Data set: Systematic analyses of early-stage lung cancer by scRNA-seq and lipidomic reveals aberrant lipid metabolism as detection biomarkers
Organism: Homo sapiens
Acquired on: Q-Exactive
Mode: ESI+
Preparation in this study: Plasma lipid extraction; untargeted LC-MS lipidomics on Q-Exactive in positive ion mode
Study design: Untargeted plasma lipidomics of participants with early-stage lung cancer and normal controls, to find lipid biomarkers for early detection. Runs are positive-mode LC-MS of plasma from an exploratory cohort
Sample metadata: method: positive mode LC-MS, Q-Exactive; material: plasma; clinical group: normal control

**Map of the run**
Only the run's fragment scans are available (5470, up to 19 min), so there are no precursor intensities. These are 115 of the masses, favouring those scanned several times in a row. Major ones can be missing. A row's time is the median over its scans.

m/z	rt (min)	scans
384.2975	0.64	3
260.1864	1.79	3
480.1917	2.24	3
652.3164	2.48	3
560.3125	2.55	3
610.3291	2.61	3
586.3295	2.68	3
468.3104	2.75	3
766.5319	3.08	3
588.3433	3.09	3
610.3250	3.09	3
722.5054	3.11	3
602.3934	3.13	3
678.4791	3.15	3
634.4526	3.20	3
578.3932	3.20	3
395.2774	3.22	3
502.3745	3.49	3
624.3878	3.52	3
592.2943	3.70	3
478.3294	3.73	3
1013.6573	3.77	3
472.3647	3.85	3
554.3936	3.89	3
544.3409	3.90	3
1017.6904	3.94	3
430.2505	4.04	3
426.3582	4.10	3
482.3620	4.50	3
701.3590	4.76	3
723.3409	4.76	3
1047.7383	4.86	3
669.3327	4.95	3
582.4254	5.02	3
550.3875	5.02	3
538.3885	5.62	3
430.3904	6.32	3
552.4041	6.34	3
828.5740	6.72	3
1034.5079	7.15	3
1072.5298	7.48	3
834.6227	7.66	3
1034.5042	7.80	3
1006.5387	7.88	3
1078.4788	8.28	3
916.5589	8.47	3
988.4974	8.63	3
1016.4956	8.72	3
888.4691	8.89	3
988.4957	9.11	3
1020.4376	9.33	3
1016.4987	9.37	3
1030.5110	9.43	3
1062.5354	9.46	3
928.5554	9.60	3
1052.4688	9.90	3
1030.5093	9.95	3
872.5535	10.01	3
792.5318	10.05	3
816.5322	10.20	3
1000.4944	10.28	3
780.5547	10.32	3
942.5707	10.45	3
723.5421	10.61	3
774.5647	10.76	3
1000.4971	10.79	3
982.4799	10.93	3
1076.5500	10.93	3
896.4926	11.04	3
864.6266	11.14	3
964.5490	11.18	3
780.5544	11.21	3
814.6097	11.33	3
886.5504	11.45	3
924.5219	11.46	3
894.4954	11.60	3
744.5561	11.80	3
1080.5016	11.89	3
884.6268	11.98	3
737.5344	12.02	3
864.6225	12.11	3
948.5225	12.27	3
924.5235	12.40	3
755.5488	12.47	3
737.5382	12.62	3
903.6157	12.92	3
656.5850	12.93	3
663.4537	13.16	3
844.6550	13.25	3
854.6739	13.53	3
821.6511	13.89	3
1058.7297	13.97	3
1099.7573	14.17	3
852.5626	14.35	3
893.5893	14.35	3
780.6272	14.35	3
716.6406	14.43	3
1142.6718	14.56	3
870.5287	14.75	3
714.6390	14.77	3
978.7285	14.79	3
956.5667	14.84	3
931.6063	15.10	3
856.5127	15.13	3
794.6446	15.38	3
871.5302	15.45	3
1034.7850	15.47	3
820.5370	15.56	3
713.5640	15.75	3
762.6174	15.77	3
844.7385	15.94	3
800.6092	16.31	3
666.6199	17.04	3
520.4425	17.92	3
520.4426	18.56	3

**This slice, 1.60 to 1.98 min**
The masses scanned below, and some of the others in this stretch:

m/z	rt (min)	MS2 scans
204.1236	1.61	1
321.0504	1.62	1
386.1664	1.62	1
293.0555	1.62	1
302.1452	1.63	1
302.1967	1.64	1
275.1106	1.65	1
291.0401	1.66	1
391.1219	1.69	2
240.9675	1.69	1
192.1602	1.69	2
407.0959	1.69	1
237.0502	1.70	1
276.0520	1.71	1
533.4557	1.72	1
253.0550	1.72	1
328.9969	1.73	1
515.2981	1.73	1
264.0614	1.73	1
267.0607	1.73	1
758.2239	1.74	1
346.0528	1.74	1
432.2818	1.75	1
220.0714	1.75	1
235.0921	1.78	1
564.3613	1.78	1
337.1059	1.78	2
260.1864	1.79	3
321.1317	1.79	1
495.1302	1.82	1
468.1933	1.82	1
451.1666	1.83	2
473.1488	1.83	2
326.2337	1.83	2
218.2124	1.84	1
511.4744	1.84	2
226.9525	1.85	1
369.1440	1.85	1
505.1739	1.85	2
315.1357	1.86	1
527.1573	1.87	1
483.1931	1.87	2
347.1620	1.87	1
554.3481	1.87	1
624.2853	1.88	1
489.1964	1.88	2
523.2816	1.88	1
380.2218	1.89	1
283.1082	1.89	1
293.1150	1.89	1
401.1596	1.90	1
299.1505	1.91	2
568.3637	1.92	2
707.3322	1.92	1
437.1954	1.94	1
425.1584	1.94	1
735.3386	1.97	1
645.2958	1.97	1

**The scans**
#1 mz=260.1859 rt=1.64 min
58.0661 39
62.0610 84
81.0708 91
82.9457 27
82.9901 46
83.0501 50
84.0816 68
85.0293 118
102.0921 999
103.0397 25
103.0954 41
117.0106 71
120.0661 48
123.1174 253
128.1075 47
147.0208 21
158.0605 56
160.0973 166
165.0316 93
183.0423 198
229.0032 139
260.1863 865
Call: Tentative composition C13H26NO4+. (p = 0.53).
Peaks:
  m/z 260.1863 precursor
  m/z 160.0973 C7H14NO3+
  m/z 128.1075 C7H14NO+
  m/z 123.1174 C9H15+
  m/z 120.0661 C4H10NO3+
  m/z 102.0921 C5H12NO+
  m/z 85.0293 C4H5O2+
  m/z 84.0816 C5H10N+
  m/z 83.0501 C5H7O+
  m/z 81.0708 C6H9+
  m/z 62.0610 C2H8NO+

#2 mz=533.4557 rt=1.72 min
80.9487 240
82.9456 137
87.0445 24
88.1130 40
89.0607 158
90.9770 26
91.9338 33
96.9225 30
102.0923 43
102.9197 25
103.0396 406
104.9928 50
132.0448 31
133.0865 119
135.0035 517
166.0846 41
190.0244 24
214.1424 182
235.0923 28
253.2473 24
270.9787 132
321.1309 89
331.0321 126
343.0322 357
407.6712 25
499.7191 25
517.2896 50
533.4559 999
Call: Ion formula C32H62NaO4+; adduct and structure open. Another ion of the same compound would help confirm this.

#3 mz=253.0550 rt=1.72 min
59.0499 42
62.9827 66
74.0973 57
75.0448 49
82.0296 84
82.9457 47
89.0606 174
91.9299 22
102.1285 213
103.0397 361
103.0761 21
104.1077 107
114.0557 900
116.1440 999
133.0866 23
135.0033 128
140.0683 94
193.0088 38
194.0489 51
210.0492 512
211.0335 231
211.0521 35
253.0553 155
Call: Tentative composition C7H10N4NaO5+. Another ion of the same compound would help confirm this. (p = 0.68).
Peaks:
  m/z 253.0553 precursor
  m/z 211.0335 C6H8N2NaO5+ (CH2N2 lost)
  m/z 210.0492 C6H9N3NaO4+ (HNCO lost)
  m/z 114.0557 C5H8NO2+
  m/z 103.0397 C4H7O3+
  m/z 89.0606 C4H9O2+
  m/z 82.0296 C4H4NO+
  m/z 75.0448 C3H7O2+
  m/z 59.0499 C3H7O+

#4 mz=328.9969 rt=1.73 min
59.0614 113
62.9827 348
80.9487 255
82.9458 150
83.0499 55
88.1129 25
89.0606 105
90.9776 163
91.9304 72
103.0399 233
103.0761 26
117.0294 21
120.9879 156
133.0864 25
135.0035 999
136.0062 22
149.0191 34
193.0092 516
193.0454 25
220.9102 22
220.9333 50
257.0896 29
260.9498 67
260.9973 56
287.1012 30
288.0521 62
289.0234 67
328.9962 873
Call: Small ions: 103.0399 C4H7O3+, 89.0606 C4H9O2+, 59.0614 C2H7N2+.

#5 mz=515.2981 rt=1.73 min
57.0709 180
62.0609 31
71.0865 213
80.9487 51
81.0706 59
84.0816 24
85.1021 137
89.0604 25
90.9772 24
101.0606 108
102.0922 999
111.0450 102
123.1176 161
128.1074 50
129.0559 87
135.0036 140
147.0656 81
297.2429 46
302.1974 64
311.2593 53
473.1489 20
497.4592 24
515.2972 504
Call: Small ions: 123.1176 C9H15+, 85.1021 C6H13+, 81.0706 C6H9+, 71.0865 C5H11+, 57.0709 C4H9+. Formula candidates: C25H43N2O9+ 0.11.

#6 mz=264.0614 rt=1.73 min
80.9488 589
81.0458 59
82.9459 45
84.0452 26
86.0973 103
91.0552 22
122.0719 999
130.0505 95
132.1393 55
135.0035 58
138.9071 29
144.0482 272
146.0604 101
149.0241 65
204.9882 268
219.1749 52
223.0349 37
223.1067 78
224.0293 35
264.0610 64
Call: Mass differences fit C3H9N to 204.9882. Small ions: 130.0505 C5H8NO3+, 81.0458 C4H5N2+.

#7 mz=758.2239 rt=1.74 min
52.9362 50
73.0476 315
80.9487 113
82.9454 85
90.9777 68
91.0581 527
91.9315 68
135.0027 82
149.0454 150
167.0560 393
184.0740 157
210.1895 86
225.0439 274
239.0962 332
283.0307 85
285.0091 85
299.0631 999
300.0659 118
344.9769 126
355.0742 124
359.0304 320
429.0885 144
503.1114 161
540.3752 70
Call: Reads as siloxane background ion. (p = 0.95)

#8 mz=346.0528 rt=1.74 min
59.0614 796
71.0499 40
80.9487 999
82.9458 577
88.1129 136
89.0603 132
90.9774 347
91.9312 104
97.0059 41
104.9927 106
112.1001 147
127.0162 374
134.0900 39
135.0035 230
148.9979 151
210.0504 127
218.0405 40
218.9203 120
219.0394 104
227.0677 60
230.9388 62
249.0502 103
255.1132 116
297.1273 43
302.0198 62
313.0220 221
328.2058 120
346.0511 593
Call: Small ions: 89.0603 C4H9O2+, 88.1129 C5H14N+, 59.0614 C2H7N2+.

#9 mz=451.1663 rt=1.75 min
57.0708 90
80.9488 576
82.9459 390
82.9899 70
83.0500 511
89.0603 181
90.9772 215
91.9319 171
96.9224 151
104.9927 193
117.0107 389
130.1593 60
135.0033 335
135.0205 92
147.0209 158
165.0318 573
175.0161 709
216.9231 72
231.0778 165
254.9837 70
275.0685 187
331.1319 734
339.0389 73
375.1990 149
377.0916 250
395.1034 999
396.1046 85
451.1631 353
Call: Mass differences fit C4H8 to 395.1034. Small ions: 130.1593 C8H20N+, 89.0603 C4H9O2+, 57.0708 C4H9+. Possible markers: 89.0603 (polyethylene glycol unit).

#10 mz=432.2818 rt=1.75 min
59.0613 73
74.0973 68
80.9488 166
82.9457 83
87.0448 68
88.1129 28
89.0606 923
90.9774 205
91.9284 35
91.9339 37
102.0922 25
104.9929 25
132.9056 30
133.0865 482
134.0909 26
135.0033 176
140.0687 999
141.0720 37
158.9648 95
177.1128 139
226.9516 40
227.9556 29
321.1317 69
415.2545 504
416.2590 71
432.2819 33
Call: Ion formula C18H42NO10+; adduct and structure open. (p = 0.96). Class: Organooxygen compounds. A better scan would help confirm this.
Peaks:
  m/z 432.2819 precursor
  m/z 415.2545 C18H39O10+ (NH3 lost)
  m/z 177.1128 C8H17O4+
  m/z 133.0865 C6H13O3+
  m/z 89.0606 C4H9O2+
  m/z 87.0448 C4H7O2+

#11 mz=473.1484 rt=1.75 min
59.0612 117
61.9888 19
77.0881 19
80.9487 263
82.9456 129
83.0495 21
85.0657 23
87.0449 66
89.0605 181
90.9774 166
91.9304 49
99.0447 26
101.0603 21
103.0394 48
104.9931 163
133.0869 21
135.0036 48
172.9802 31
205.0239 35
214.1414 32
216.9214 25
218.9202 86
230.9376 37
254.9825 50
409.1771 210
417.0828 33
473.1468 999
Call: Small ions: 103.0394 C4H7O3+, 89.0605 C4H9O2+, 87.0449 C4H7O2+, 59.0612 C2H7N2+. Possible markers: 89.0605 (polyethylene glycol unit).

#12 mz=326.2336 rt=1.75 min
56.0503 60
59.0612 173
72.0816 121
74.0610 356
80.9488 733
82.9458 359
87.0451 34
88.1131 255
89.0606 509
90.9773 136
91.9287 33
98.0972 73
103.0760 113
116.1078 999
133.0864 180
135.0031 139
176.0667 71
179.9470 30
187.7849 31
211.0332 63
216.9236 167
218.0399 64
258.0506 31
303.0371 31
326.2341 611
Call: Tentatively Bisoprolol, CC(C)NCC(O)COc1ccc(COCCOC(C)C)cc1 or a related isomer (C18H31NO4, [M+H]+). (p = 0.57). Class: Benzene and substituted derivatives.
Ranked candidates for C18H31NO4 [M+H]+:
  Bisoprolol, CC(C)NCC(O)COc1ccc(COCCOC(C)C)cc1 42%
  CC(C)NCC(O)COc1ccc(COC(C)OC(C)C)cc1 4%
  other 54%
Peaks:
  m/z 326.2341 precursor
  m/z 116.1078 C6H14NO+
  m/z 103.0760 C5H11O2+
  m/z 98.0972 C6H12N+
  m/z 88.1131 C5H14N+
  m/z 74.0610 C3H8NO+
  m/z 72.0816 C4H10N+
  m/z 56.0503 C3H6N+

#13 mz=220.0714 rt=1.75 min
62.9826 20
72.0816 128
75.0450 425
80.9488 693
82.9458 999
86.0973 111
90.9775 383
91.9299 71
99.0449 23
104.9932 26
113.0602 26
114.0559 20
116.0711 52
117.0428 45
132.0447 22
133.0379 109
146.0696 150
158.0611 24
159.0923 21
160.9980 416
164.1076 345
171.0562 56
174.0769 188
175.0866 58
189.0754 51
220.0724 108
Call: Tentative composition C6H16NNaO4P+. Another ion of the same compound would help confirm this. Much of the strong signal is not assigned to this ion.

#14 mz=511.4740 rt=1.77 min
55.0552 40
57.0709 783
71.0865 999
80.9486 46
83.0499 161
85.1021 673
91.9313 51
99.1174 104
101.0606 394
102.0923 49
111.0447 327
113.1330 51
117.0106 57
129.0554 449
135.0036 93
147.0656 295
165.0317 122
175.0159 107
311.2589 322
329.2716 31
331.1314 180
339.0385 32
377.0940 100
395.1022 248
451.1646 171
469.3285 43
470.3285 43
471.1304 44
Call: Ion formula C32H63O4+; adduct and structure open. (p = 0.99). Class: Fatty Acyls.
Peaks:
  m/z 311.2589 C19H35O3+
  m/z 147.0656 C6H11O4+
  m/z 129.0554 C6H9O3+
  m/z 113.1330 C8H17+
  m/z 111.0447 C6H7O2+
  m/z 101.0606 C5H9O2+
  m/z 99.1174 C7H15+
  m/z 85.1021 C6H13+
  m/z 83.0499 C5H7O+
  m/z 71.0865 C5H11+
  m/z 57.0709 C4H9+
  m/z 55.0552 C4H7+

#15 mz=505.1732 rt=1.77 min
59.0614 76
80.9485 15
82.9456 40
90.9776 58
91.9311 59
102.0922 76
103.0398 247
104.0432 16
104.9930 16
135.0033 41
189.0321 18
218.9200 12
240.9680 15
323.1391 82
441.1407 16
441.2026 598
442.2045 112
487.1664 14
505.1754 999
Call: Small ions: 103.0398 C4H7O3+, 59.0614 C2H7N2+.

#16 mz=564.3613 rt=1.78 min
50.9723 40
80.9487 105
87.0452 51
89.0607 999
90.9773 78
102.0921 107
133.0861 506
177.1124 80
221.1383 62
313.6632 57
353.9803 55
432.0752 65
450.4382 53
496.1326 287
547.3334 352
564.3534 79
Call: Ion formula C24H54NO13+; adduct and structure open. (p = 1.00).
Peaks:
  m/z 547.3334 C24H51O13+ (NH3 lost)
  m/z 221.1383 C10H21O5+
  m/z 177.1124 C8H17O4+
  m/z 133.0861 C6H13O3+
  m/z 89.0607 C4H9O2+
  m/z 87.0452 C4H7O2+

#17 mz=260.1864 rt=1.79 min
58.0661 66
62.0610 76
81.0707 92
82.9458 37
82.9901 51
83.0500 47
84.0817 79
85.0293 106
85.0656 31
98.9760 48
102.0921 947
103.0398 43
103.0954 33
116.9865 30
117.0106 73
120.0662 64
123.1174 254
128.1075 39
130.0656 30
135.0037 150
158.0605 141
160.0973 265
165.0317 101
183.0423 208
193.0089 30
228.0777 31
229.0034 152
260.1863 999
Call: Tentative composition C13H26NO4+. (p = 0.53).
Peaks:
  m/z 260.1863 precursor
  m/z 160.0973 C7H14NO3+
  m/z 128.1075 C7H14NO+
  m/z 123.1174 C9H15+
  m/z 120.0662 C4H10NO3+
  m/z 103.0398 C4H7O3+
  m/z 102.0921 C5H12NO+
  m/z 85.0293 C4H5O2+
  m/z 84.0817 C5H10N+
  m/z 83.0500 C5H7O+
  m/z 81.0707 C6H9+
  m/z 62.0610 C2H8NO+
  m/z 58.0661 C3H8N+

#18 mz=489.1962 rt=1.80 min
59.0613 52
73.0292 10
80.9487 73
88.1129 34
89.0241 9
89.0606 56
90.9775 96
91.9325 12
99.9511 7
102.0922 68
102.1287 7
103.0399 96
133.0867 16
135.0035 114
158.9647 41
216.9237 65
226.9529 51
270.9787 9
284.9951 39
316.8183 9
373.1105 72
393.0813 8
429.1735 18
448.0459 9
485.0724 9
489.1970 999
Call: Ion formula C20H34NaO12+; adduct and structure open. Another ion of the same compound would help confirm this.

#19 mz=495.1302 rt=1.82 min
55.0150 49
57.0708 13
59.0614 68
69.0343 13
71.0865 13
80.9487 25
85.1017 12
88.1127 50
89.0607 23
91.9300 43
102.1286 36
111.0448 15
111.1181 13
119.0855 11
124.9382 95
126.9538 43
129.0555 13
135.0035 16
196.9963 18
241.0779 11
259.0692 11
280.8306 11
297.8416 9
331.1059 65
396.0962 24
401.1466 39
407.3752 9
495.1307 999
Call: Small ions: 111.1181 C8H15+, 102.1286 C6H16N+, 89.0607 C4H9O2+, 88.1127 C5H14N+, 85.1017 C6H13+, 71.0865 C5H11+, 59.0614 C2H7N2+, 57.0708 C4H9+. Possible markers: 89.0607 (polyethylene glycol unit).

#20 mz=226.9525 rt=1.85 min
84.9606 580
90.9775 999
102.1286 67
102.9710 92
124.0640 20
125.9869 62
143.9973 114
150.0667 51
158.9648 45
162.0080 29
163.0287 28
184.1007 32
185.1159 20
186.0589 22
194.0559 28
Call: Reads as salt cluster ion. (p = 0.80)

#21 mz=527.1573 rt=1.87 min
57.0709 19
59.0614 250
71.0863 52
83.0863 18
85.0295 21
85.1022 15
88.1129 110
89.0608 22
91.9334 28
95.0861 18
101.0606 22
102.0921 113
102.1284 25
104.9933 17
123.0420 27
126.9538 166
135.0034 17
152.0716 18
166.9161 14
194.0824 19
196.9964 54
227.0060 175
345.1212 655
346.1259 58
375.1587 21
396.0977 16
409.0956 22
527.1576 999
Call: Small ions: 88.1129 C5H14N+, 71.0863 C5H11+, 59.0614 C2H7N2+.

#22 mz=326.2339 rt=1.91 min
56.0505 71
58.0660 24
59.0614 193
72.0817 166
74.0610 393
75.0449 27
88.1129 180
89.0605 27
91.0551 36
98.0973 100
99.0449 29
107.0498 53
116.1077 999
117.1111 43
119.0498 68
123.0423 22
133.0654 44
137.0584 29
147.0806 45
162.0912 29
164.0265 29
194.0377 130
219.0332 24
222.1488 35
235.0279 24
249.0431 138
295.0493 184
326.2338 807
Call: Formula C18H31NO4, ion [M+H]+. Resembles Bisoprolol (CC(C)NCC(O)COc1ccc(COCCOC(C)C)cc1) but not peak for peak; possibly an isomer. (Benzenoids / Benzene and substituted derivatives).
Peaks:
  m/z 326.2338 precursor
  m/z 222.1488 C13H20NO2+
  m/z 162.0912 C10H12NO+
  m/z 147.0806 C10H11O+
  m/z 133.0654 C9H9O+
  m/z 119.0498 C8H7O+
  m/z 116.1077 C6H14NO+
  m/z 107.0498 C7H7O+
  m/z 98.0973 C6H12N+
  m/z 91.0551 C7H7+
  m/z 75.0449 C3H7O2+
  m/z 74.0610 C3H8NO+
  m/z 72.0817 C4H10N+
  m/z 58.0660 C3H8N+
  m/z 56.0505 C3H6N+

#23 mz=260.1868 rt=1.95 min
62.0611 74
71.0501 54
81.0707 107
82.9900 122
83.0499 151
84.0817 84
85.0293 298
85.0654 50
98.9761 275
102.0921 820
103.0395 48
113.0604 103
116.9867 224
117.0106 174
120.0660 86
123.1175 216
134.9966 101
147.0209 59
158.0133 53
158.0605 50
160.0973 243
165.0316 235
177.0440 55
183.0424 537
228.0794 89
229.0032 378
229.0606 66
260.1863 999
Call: Tentative composition C13H26NO4+.

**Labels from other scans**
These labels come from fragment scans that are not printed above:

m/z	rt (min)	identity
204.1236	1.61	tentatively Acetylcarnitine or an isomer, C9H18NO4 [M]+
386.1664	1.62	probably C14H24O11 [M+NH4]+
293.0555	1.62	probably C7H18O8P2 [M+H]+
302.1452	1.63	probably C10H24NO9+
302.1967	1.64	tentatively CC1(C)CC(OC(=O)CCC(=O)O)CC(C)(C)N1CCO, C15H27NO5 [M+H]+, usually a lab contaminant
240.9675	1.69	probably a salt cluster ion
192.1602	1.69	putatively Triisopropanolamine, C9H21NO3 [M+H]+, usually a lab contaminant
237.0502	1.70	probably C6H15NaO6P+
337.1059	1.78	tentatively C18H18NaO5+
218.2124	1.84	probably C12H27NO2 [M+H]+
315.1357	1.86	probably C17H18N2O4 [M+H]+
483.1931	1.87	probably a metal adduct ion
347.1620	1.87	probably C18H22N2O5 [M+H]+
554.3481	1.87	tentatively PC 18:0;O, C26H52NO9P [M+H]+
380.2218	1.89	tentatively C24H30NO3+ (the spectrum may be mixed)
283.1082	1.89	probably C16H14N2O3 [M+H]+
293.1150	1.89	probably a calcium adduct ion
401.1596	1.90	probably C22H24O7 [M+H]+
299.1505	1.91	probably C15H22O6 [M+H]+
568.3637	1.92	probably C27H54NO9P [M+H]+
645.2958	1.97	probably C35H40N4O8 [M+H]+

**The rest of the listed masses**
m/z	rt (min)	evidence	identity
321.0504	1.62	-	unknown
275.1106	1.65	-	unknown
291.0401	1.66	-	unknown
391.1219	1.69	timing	probably [M+Na]+ of the molecule that gives 386.1664 (C14H24O11)
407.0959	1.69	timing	probably [M+K]+ of the molecule that gives 386.1664 (C14H24O11)
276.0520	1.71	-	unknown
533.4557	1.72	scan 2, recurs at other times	probably C32H62NaO4+ (perhaps background, or a peak's tail)
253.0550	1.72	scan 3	tentatively C7H10N4NaO5+
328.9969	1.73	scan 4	unknown
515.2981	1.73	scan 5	unknown
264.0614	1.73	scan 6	unknown
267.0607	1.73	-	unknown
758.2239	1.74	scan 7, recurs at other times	probably a siloxane background ion (perhaps background, or a peak's tail)
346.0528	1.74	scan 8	unknown
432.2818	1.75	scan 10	probably C18H42NO10+
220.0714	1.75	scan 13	tentatively C6H16NNaO4P+ (the spectrum may be mixed)
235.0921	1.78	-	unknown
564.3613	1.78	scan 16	C24H54NO13+
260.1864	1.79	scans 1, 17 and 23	tentatively C13H26NO4+
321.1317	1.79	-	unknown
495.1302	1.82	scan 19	unknown
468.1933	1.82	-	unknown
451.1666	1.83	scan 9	unknown
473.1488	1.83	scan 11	unknown
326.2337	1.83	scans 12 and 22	tentatively Bisoprolol or an isomer, C18H31NO4 [M+H]+
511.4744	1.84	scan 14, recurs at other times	C32H63O4+ (perhaps background, or a peak's tail)
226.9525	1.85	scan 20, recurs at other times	probably a salt cluster ion (perhaps background, or a peak's tail)
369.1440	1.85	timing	probably [M+Na]+ of the molecule that gives 347.1620 (C18H22N2O5)
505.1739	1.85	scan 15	unknown
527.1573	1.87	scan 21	unknown
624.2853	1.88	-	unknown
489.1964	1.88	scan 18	probably C20H34NaO12+
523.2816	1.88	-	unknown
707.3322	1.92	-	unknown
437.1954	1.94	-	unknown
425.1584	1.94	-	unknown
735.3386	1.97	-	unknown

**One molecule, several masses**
- At 1.62 min, 3 masses probably come from one molecule, C14H24O11: 386.1664 [M+NH4]+, 391.1219 [M+Na]+ and 407.0959 [M+K]+.
- At 1.87 min, 2 masses probably come from one molecule, C18H22N2O5: 347.1620 [M+H]+ and 369.1440 [M+Na]+.